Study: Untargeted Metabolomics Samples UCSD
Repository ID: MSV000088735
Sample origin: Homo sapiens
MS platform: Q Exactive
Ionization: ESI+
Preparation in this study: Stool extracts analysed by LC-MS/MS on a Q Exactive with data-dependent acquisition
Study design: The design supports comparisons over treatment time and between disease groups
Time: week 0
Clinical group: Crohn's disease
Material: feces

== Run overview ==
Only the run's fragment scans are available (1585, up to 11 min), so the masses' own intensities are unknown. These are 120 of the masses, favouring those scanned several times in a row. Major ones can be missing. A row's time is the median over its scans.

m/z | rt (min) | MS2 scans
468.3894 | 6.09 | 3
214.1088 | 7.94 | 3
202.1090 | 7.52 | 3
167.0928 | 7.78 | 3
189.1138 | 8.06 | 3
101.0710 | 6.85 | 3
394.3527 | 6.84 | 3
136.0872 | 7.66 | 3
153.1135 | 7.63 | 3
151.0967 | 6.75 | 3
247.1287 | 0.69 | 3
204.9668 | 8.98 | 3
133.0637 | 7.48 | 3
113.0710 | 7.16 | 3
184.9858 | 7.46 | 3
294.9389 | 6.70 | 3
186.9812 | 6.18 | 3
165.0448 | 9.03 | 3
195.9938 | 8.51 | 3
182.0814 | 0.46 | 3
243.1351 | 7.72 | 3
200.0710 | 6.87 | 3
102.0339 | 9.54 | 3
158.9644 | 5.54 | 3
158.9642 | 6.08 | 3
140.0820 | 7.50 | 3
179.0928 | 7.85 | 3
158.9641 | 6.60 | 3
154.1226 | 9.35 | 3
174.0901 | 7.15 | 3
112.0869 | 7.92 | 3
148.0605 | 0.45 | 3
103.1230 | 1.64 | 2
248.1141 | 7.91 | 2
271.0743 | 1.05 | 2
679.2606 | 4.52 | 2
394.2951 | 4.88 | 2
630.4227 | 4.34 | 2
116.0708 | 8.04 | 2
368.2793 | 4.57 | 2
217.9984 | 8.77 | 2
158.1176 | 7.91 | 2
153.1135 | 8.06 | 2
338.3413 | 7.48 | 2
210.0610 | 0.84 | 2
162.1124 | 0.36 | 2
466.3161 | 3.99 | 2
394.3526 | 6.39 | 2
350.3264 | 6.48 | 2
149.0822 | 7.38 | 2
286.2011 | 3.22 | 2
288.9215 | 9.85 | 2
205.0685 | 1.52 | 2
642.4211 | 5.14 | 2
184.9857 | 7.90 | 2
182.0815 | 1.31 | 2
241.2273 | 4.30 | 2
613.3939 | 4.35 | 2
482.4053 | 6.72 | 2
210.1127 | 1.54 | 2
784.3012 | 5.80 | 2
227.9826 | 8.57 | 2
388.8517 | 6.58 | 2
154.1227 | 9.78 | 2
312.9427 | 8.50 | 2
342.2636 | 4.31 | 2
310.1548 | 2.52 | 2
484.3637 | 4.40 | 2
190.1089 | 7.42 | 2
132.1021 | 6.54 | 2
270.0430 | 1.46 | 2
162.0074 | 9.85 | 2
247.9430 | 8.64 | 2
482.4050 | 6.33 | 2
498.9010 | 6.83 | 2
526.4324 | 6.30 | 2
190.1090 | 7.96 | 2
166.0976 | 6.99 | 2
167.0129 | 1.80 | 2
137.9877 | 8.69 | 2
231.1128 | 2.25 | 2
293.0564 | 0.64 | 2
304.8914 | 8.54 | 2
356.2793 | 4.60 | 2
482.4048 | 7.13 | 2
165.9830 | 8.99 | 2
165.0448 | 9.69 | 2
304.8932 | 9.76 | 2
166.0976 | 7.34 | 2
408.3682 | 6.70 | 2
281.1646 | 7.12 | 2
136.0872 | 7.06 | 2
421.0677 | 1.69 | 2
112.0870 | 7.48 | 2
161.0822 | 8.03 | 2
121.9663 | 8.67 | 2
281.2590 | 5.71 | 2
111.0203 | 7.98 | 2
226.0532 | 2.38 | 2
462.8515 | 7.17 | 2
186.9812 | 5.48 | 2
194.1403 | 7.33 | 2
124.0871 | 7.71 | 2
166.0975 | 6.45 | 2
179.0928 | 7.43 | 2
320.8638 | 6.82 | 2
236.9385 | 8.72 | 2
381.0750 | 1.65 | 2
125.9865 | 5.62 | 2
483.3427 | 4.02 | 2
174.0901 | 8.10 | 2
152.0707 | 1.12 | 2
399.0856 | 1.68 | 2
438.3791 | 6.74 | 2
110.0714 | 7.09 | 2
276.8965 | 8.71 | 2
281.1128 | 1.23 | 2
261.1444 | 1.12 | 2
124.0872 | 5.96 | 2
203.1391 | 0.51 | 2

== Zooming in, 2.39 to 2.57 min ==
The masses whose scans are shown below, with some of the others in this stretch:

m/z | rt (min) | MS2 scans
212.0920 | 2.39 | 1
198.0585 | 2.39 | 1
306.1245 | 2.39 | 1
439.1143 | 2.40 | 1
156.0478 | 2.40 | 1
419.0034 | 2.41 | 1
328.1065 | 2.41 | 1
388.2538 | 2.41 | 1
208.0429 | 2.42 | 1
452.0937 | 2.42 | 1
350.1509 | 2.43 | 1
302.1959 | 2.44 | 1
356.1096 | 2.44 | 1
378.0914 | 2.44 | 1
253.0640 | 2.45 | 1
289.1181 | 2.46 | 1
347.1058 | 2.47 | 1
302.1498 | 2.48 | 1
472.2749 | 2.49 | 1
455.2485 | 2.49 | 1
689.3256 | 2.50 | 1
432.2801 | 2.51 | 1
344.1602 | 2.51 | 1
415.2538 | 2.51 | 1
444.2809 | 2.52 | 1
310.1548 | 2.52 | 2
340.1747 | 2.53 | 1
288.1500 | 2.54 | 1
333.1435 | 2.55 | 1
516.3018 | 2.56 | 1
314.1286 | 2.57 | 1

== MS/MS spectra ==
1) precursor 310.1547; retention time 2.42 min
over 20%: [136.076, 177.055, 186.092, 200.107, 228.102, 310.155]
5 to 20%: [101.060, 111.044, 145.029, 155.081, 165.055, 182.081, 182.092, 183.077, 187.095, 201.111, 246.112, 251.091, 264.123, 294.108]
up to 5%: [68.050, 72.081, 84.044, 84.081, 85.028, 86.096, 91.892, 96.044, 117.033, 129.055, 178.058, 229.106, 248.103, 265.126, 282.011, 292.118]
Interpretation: Best ion formula, uncertain: C18H20N3O2+. (p = 0.56).
Fragment ions:
m/z 72.081 C4H10N+
m/z 84.044 C4H6NO+
m/z 84.081 C5H10N+
m/z 85.028 C4H5O2+
m/z 86.096 C5H12N+
m/z 96.044 C5H6NO+
m/z 101.060 C5H9O2+
m/z 111.044 C6H7O2+
m/z 117.033 C8H5O+
m/z 136.076 C8H10NO+
m/z 145.029 C9H5O2+
m/z 155.081 C7H11N2O2+
m/z 182.092 C8H12N3O2+
m/z 186.092 C12H12NO+
m/z 200.107 C13H14NO+
m/z 228.102 C14H14NO2+ loss of C4H6N2
m/z 310.155 precursor
Ranked candidates for C18H19N3O2 [M+H]+:
Cc1nccn1CC1CCc2c(c3cccc(O)c3n2C)C1=O 20%
Cc1nccn1CC1CCc2c(c3cc(O)ccc3n2C)C1=O 8%
Cc1nccn1CC1CCc2c(c3ccc(O)cc3n2C)C1=O 6%
none of these 66%

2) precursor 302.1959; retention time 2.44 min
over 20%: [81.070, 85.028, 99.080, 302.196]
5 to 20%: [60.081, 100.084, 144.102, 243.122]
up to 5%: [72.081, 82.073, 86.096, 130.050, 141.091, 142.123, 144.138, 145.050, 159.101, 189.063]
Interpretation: C15H28NO5+; most likely C15H27NO5 as [M+H]+. No structure assigned. (p = 0.92).
Fragment ions:
m/z 60.081 C3H10N+
m/z 81.070 C6H9+
m/z 85.028 C4H5O2+
m/z 86.096 C5H12N+
m/z 99.080 C6H11O+
m/z 130.050 C5H8NO3+
m/z 144.102 C7H14NO2+
m/z 159.101 C8H15O3+
m/z 243.122 C12H19O5+ loss of C3H9N
m/z 302.196 precursor
Ranked candidates for C15H27NO5 [M+H]+:
CC1CCCC(CC(=O)OC(CC(=O)[O-])C[N+](C)(C)C)O1 (in silico) 12%
CCC1CCC(CC(=O)OC(CC(=O)[O-])C[N+](C)(C)C)O1 (in silico) 3%
none of these 85%

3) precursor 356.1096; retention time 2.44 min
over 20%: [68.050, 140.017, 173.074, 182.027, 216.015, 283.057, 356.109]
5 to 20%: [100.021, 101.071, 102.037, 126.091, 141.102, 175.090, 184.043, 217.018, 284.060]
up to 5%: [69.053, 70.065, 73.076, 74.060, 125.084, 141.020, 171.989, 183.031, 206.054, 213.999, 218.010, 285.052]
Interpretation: Best ion formula, uncertain: C15H22N3O3S2+. (p = 0.70).
Fragment ions:
m/z 68.050 C4H6N+
m/z 100.021 C4H6NS+
m/z 101.071 C4H9N2O+
m/z 102.037 C4H8NS+
m/z 126.091 C7H12NO+
m/z 140.017 C6H6NOS+
m/z 141.102 C7H13N2O+
m/z 173.074 C7H13N2OS+
m/z 175.090 C7H15N2OS+
m/z 182.027 C8H8NO2S+
m/z 184.043 C8H10NO2S+
m/z 216.015 C8H10NO2S2+
m/z 283.057 C12H15N2O2S2+ loss of C3H7NO
m/z 356.109 precursor

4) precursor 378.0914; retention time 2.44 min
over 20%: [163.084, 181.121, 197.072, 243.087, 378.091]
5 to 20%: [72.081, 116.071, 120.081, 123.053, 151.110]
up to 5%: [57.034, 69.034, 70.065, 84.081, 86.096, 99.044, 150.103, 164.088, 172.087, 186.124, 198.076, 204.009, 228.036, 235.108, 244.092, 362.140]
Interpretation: Fragments with one fitting formula: 150.103 C8H12N3+, 120.081 C8H10N+, 116.071 C5H10NO2+, 86.096 C5H12N+, 84.081 C5H10N+, 72.081 C4H10N+, 70.065 C4H8N+.

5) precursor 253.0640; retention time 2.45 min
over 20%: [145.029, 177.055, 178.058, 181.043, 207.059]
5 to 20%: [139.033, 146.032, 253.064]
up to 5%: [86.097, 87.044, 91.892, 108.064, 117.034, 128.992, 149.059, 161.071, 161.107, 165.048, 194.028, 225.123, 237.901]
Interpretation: C11H13N2O3S+; most likely C11H12N2O3S as [M+H]+. No structure assigned. (p = 0.74).
Fragment ions:
m/z 139.033 C6H7N2S+
m/z 145.029 C9H5O2+
m/z 177.055 C10H9O3+ loss of CH4N2S
m/z 181.043 C8H9N2OS+ loss of C3H4O2
m/z 207.059 C10H11N2OS+ loss of CH2O2
m/z 253.064 precursor

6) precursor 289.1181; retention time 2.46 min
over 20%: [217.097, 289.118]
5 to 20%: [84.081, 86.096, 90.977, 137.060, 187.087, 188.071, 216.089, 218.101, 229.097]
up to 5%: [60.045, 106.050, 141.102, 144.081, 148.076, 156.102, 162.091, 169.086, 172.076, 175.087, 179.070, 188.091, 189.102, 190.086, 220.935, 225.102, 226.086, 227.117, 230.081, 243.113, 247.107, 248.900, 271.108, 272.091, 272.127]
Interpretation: Composition C15H17N2O4+; not identified further. (p = 1.00).
Fragment ions:
m/z 84.081 C5H10N+
m/z 86.096 C5H12N+
m/z 106.050 C3H8NO3+
m/z 137.060 C8H9O2+
m/z 141.102 C7H13N2O+
m/z 148.076 C9H10NO+
m/z 162.091 C10H12NO+
m/z 175.087 C10H11N2O+
m/z 179.070 C10H11O3+
m/z 187.087 C11H11N2O+
m/z 188.071 C11H10NO2+
m/z 189.102 C11H13N2O+
m/z 190.086 C11H12NO2+ loss of C4H5NO2
m/z 216.089 C12H12N2O2+•
m/z 217.097 C12H13N2O2+ loss of C3H4O2
m/z 225.102 C14H13N2O+ loss of CH2O2 + H2O
m/z 229.097 C13H13N2O2+ loss of C2H4O2
m/z 230.081 C13H12NO3+ loss of C2H5NO
m/z 243.113 C14H15N2O2+ loss of CH2O2
m/z 247.107 C13H15N2O3+ loss of C2H2O
m/z 271.108 C15H15N2O3+ loss of H2O
m/z 289.118 precursor

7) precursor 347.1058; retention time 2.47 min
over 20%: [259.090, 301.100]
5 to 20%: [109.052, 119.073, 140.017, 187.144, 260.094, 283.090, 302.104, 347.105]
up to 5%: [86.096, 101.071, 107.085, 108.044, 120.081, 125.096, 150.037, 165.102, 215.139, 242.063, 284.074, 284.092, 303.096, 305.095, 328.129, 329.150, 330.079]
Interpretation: C17H19N2O4S+; most likely C17H18N2O4S as [M+H]+. No structure assigned. (p = 0.90). Likely class: Carboxylic acids and derivatives.
Fragment ions:
m/z 108.044 C6H6NO+
m/z 109.052 C6H7NO+•
m/z 119.073 C8H9N+•
m/z 140.017 C6H6NOS+
m/z 242.063 C14H12NOS+
m/z 259.090 C14H15N2OS+ loss of C3H4O3
m/z 283.090 C16H15N2OS+ loss of CH2O2 + H2O
m/z 301.100 C16H17N2O2S+ loss of CH2O2
m/z 347.105 precursor

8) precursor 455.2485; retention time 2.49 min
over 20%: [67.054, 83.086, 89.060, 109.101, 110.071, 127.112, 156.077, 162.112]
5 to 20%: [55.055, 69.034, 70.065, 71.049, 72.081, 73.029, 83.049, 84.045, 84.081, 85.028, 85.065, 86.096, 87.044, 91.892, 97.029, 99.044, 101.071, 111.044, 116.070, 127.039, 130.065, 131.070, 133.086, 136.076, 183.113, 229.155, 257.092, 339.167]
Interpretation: Fragments with one fitting formula: 162.112 C7H16NO3+, 156.077 C6H10N3O2+, 136.076 C8H10NO+, 133.086 C6H13O3+, 131.070 C6H11O3+, 130.065 C9H8N+, 127.112 C8H15O+, 127.039 C6H7O3+, 116.070 C5H10NO2+, 111.044 C6H7O2+, 110.071 C5H8N3+, 109.101 C8H13+, 101.071 C4H9N2O+, 99.044 C5H7O2+, 97.029 C5H5O2+, 89.060 C4H9O2+, 87.044 C4H7O2+, 86.096 C5H12N+, 85.065 C5H9O+, 85.028 C4H5O2+, 84.081 C5H10N+, 84.045 C4H6NO+, 83.086 C6H11+, 83.049 C5H7O+, 73.029 C3H5O2+, 72.081 C4H10N+, 71.049 C4H7O+, 70.065 C4H8N+, 69.034 C4H5O+, 67.054 C5H7+, 55.055 C4H7+.

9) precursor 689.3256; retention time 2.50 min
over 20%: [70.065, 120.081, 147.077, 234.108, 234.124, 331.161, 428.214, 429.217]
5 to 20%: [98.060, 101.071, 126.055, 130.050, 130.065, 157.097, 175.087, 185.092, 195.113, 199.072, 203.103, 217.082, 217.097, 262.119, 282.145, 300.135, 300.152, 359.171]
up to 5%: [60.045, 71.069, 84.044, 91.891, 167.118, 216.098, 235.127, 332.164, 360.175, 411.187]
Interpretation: C31H45N8O10+; most likely C31H44N8O10 as [M+H]+. No structure assigned. (p = 0.97).
Fragment ions:
m/z 60.045 C2H6NO+
m/z 70.065 C4H8N+
m/z 98.060 C5H8NO+
m/z 101.071 C4H9N2O+
m/z 120.081 C8H10N+
m/z 126.055 C6H8NO2+
m/z 130.050 C5H8NO3+
m/z 130.065 C9H8N+
m/z 147.077 C5H11N2O3+
m/z 157.097 C7H13N2O2+
m/z 167.118 C9H15N2O+
m/z 175.087 C10H11N2O+
m/z 185.092 C8H13N2O3+
m/z 195.113 C10H15N2O2+
m/z 199.072 C8H11N2O4+
m/z 217.082 C8H13N2O5+
m/z 217.097 C12H13N2O2+
m/z 234.108 C8H16N3O5+
m/z 234.124 C12H16N3O2+
m/z 262.119 C13H16N3O3+
m/z 282.145 C13H20N3O4+
m/z 300.152 C8H22N5O7+
m/z 331.161 C13H23N4O6+
m/z 411.187 C18H27N4O7+
m/z 428.214 C18H30N5O7+

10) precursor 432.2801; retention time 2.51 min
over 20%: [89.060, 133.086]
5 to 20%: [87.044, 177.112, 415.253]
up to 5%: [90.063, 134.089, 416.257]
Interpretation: Likely Nonaethylene glycol, OCCOCCOCCOCCOCCOCCOCCOCCOCCO (C18H38O10, [M+NH4]+). (p = 0.88).
Fragment ions:
m/z 87.044 C4H7O2+
m/z 89.060 C4H9O2+ from *CCOCCO
m/z 133.086 C6H13O3+ from *CCOCCOCCO
m/z 177.112 C8H17O4+ from *CCOCCOCCOCCO
m/z 415.253 C18H39O10+ loss of NH3
Ranked candidates for C18H38O10 [M+NH4]+:
Nonaethylene glycol, OCCOCCOCCOCCOCCOCCOCCOCCOCCO 88%
none of these 12%

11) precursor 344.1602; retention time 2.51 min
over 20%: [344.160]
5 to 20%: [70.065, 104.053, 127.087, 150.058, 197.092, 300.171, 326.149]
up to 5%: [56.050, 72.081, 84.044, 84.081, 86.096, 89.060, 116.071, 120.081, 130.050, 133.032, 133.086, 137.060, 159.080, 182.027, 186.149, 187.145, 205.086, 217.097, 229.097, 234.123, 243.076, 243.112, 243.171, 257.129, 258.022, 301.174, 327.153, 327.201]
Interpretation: C18H22N3O4+; most likely C18H21N3O4 as [M+H]+. No structure assigned. (p = 0.74).
Fragment ions:
m/z 56.050 C3H6N+
m/z 70.065 C4H8N+
m/z 72.081 C4H10N+
m/z 84.044 C4H6NO+
m/z 84.081 C5H10N+
m/z 86.096 C5H12N+
m/z 116.071 C5H10NO2+
m/z 120.081 C8H10N+
m/z 127.087 C6H11N2O+
m/z 130.050 C5H8NO3+
m/z 137.060 C8H9O2+
m/z 159.080 C11H11O+
m/z 197.092 C9H13N2O3+
m/z 205.086 C12H13O3+
m/z 217.097 C12H13N2O2+
m/z 229.097 C13H13N2O2+
m/z 234.123 C12H16N3O2+
m/z 243.076 C13H11N2O3+
m/z 243.112 C14H15N2O2+
m/z 257.129 C15H17N2O2+ loss of C3H5NO2
m/z 300.171 C17H22N3O2+ loss of CO2
m/z 326.149 C18H20N3O3+ loss of H2O
m/z 344.160 precursor
Ranked candidates for C18H21N3O4 [M+H]+:
CC1COc2c(N3CCN(C)CC3)ccc3c(=O)c(C(=O)O)cn1c23 40%
CN1CCN(c2cc3c(cc2O)c(=O)c(C(=O)O)cn3C2CC2)CC1 (in silico) 3%
none of these 57%

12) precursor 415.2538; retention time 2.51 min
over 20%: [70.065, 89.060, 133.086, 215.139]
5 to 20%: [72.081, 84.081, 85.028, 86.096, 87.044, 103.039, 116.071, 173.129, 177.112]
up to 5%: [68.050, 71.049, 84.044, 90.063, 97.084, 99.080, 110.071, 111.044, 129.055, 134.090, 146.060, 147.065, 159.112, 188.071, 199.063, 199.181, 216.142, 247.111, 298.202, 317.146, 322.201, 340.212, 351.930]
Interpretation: Comes out with scan 10, and together they fit one molecule, C18H38O10, as [M+NH4]+ there and [M+H]+ here. From this scan alone: Fragments with one fitting formula: 173.129 C8H17N2O2+, 133.086 C6H13O3+, 116.071 C5H10NO2+, 103.039 C4H7O3+, 89.060 C4H9O2+, 87.044 C4H7O2+, 86.096 C5H12N+, 85.028 C4H5O2+, 84.081 C5H10N+, 72.081 C4H10N+, 70.065 C4H8N+.

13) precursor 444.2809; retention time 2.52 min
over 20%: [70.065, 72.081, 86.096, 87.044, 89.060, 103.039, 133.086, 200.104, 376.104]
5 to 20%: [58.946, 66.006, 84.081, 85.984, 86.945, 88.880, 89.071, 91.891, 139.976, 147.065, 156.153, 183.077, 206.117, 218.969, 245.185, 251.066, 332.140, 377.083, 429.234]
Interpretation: C20H38N5O6+; most likely C20H37N5O6 as [M+H]+. No structure assigned. A better scan would help confirm this. (p = 0.80).
Fragment ions:
m/z 70.065 C4H8N+
m/z 72.081 C4H10N+
m/z 84.081 C5H10N+
m/z 86.096 C5H12N+
m/z 87.044 C4H7O2+
m/z 89.060 C4H9O2+
m/z 89.071 C3H9N2O+
m/z 103.039 C4H7O3+
m/z 133.086 C6H13O3+
m/z 147.065 C6H11O4+
m/z 183.077 C8H11N2O3+
m/z 200.104 C8H14N3O3+
m/z 206.117 C12H16NO2+

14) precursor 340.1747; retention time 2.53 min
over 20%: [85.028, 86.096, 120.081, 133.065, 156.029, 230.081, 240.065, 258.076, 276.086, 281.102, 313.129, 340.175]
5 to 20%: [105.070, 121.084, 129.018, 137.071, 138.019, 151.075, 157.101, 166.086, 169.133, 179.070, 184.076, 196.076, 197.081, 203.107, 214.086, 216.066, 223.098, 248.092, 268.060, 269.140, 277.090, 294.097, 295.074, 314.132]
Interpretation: Best ion formula, uncertain: C17H26NO6+. A better scan would help confirm this.

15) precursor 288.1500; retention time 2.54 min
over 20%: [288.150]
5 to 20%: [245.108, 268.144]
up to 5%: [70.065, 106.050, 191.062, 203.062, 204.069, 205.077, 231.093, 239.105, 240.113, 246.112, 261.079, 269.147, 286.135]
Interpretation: Likely 1-cyclopropyl-6-fluoro-7-piperazin-1-ylquinolin-4-one, O=c1ccn(C2CC2)c2cc(N3CCNCC3)c(F)cc12 (C16H18FN3O, [M+H]+). (p = 0.74).
Fragment ions:
m/z 70.065 C4H8N+
m/z 191.062 C10H8FN2O+ loss of C6H11N
m/z 203.062 C11H8FN2O+ loss of C5H11N
m/z 204.069 C11H9FN2O+•
m/z 205.077 C11H10FN2O+ loss of C5H9N
m/z 231.093 C13H12FN2O+ loss of C3H7N
m/z 240.113 C14H14N3O+ loss of C2H5F
m/z 245.108 C14H14FN2O+ loss of C2H5N
m/z 268.144 C16H18N3O+ loss of HF
m/z 288.150 precursor
Ranked candidates for C16H18FN3O [M+H]+:
1-cyclopropyl-6-fluoro-7-piperazin-1-ylquinolin-4-one, O=c1ccn(C2CC2)c2cc(N3CCNCC3)c(F)cc12 74%
none of these 26%

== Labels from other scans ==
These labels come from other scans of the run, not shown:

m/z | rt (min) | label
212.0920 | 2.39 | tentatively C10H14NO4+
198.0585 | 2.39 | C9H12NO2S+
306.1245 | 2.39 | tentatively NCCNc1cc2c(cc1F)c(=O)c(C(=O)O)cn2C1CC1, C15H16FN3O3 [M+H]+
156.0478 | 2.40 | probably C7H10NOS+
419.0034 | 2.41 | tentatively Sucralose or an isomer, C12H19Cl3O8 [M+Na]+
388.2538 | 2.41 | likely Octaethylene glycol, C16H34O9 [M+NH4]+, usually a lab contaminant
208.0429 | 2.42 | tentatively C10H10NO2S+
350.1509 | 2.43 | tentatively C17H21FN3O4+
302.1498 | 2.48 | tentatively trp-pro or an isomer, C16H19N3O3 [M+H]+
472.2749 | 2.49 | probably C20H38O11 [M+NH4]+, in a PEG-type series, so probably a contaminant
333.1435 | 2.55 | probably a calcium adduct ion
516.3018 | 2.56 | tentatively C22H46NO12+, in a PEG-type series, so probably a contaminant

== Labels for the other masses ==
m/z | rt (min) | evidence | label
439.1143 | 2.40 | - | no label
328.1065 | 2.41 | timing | probably [M+Na]+ of the molecule that gives 306.1245 (tentatively NCCNc1cc2c(cc1F)c(=O)c(C(=O)O)cn2C1CC1)
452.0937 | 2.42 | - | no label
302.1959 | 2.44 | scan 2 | probably C15H27NO5 [M+H]+
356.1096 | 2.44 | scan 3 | tentatively C15H22N3O3S2+
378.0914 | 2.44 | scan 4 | no label
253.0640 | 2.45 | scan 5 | probably C11H12N2O3S [M+H]+
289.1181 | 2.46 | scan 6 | C15H17N2O4+
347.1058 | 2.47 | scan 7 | probably C17H18N2O4S [M+H]+
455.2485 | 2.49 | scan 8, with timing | probably [M+H]+ of the molecule that gives 472.2749 (C20H38O11), in a PEG-type series, so probably a contaminant
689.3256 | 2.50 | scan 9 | probably C31H44N8O10 [M+H]+
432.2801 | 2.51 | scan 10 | likely Nonaethylene glycol, C18H38O10 [M+NH4]+, usually a lab contaminant
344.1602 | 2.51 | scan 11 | probably C18H21N3O4 [M+H]+
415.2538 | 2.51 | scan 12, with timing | probably [M+H]+ of the molecule that gives 432.2801 (likely Nonaethylene glycol), usually a lab contaminant
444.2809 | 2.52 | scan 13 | probably C20H37N5O6 [M+H]+
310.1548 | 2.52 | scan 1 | tentatively C18H20N3O2+
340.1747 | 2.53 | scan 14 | tentatively C17H26NO6+
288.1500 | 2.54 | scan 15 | likely 1-cyclopropyl-6-fluoro-7-piperazin-1-ylquinolin-4-one, C16H18FN3O [M+H]+
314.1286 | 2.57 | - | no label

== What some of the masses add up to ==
- At 2.39 min, 2 masses probably come from one molecule, tentatively NCCNc1cc2c(cc1F)c(=O)c(C(=O)O)cn2C1CC1 (C15H16FN3O3): 306.1245 [M+H]+ and 328.1065 [M+Na]+.
- At 2.49 min, 2 masses probably come from one molecule, C20H38O11, in a PEG-type series, so probably a contaminant: 472.2749 [M+NH4]+ and 455.2485 [M+H]+.
- At 2.51 min, 2 masses probably come from one molecule, likely Nonaethylene glycol (C18H38O10), usually a lab contaminant: 432.2801 [M+NH4]+ and 415.2538 [M+H]+.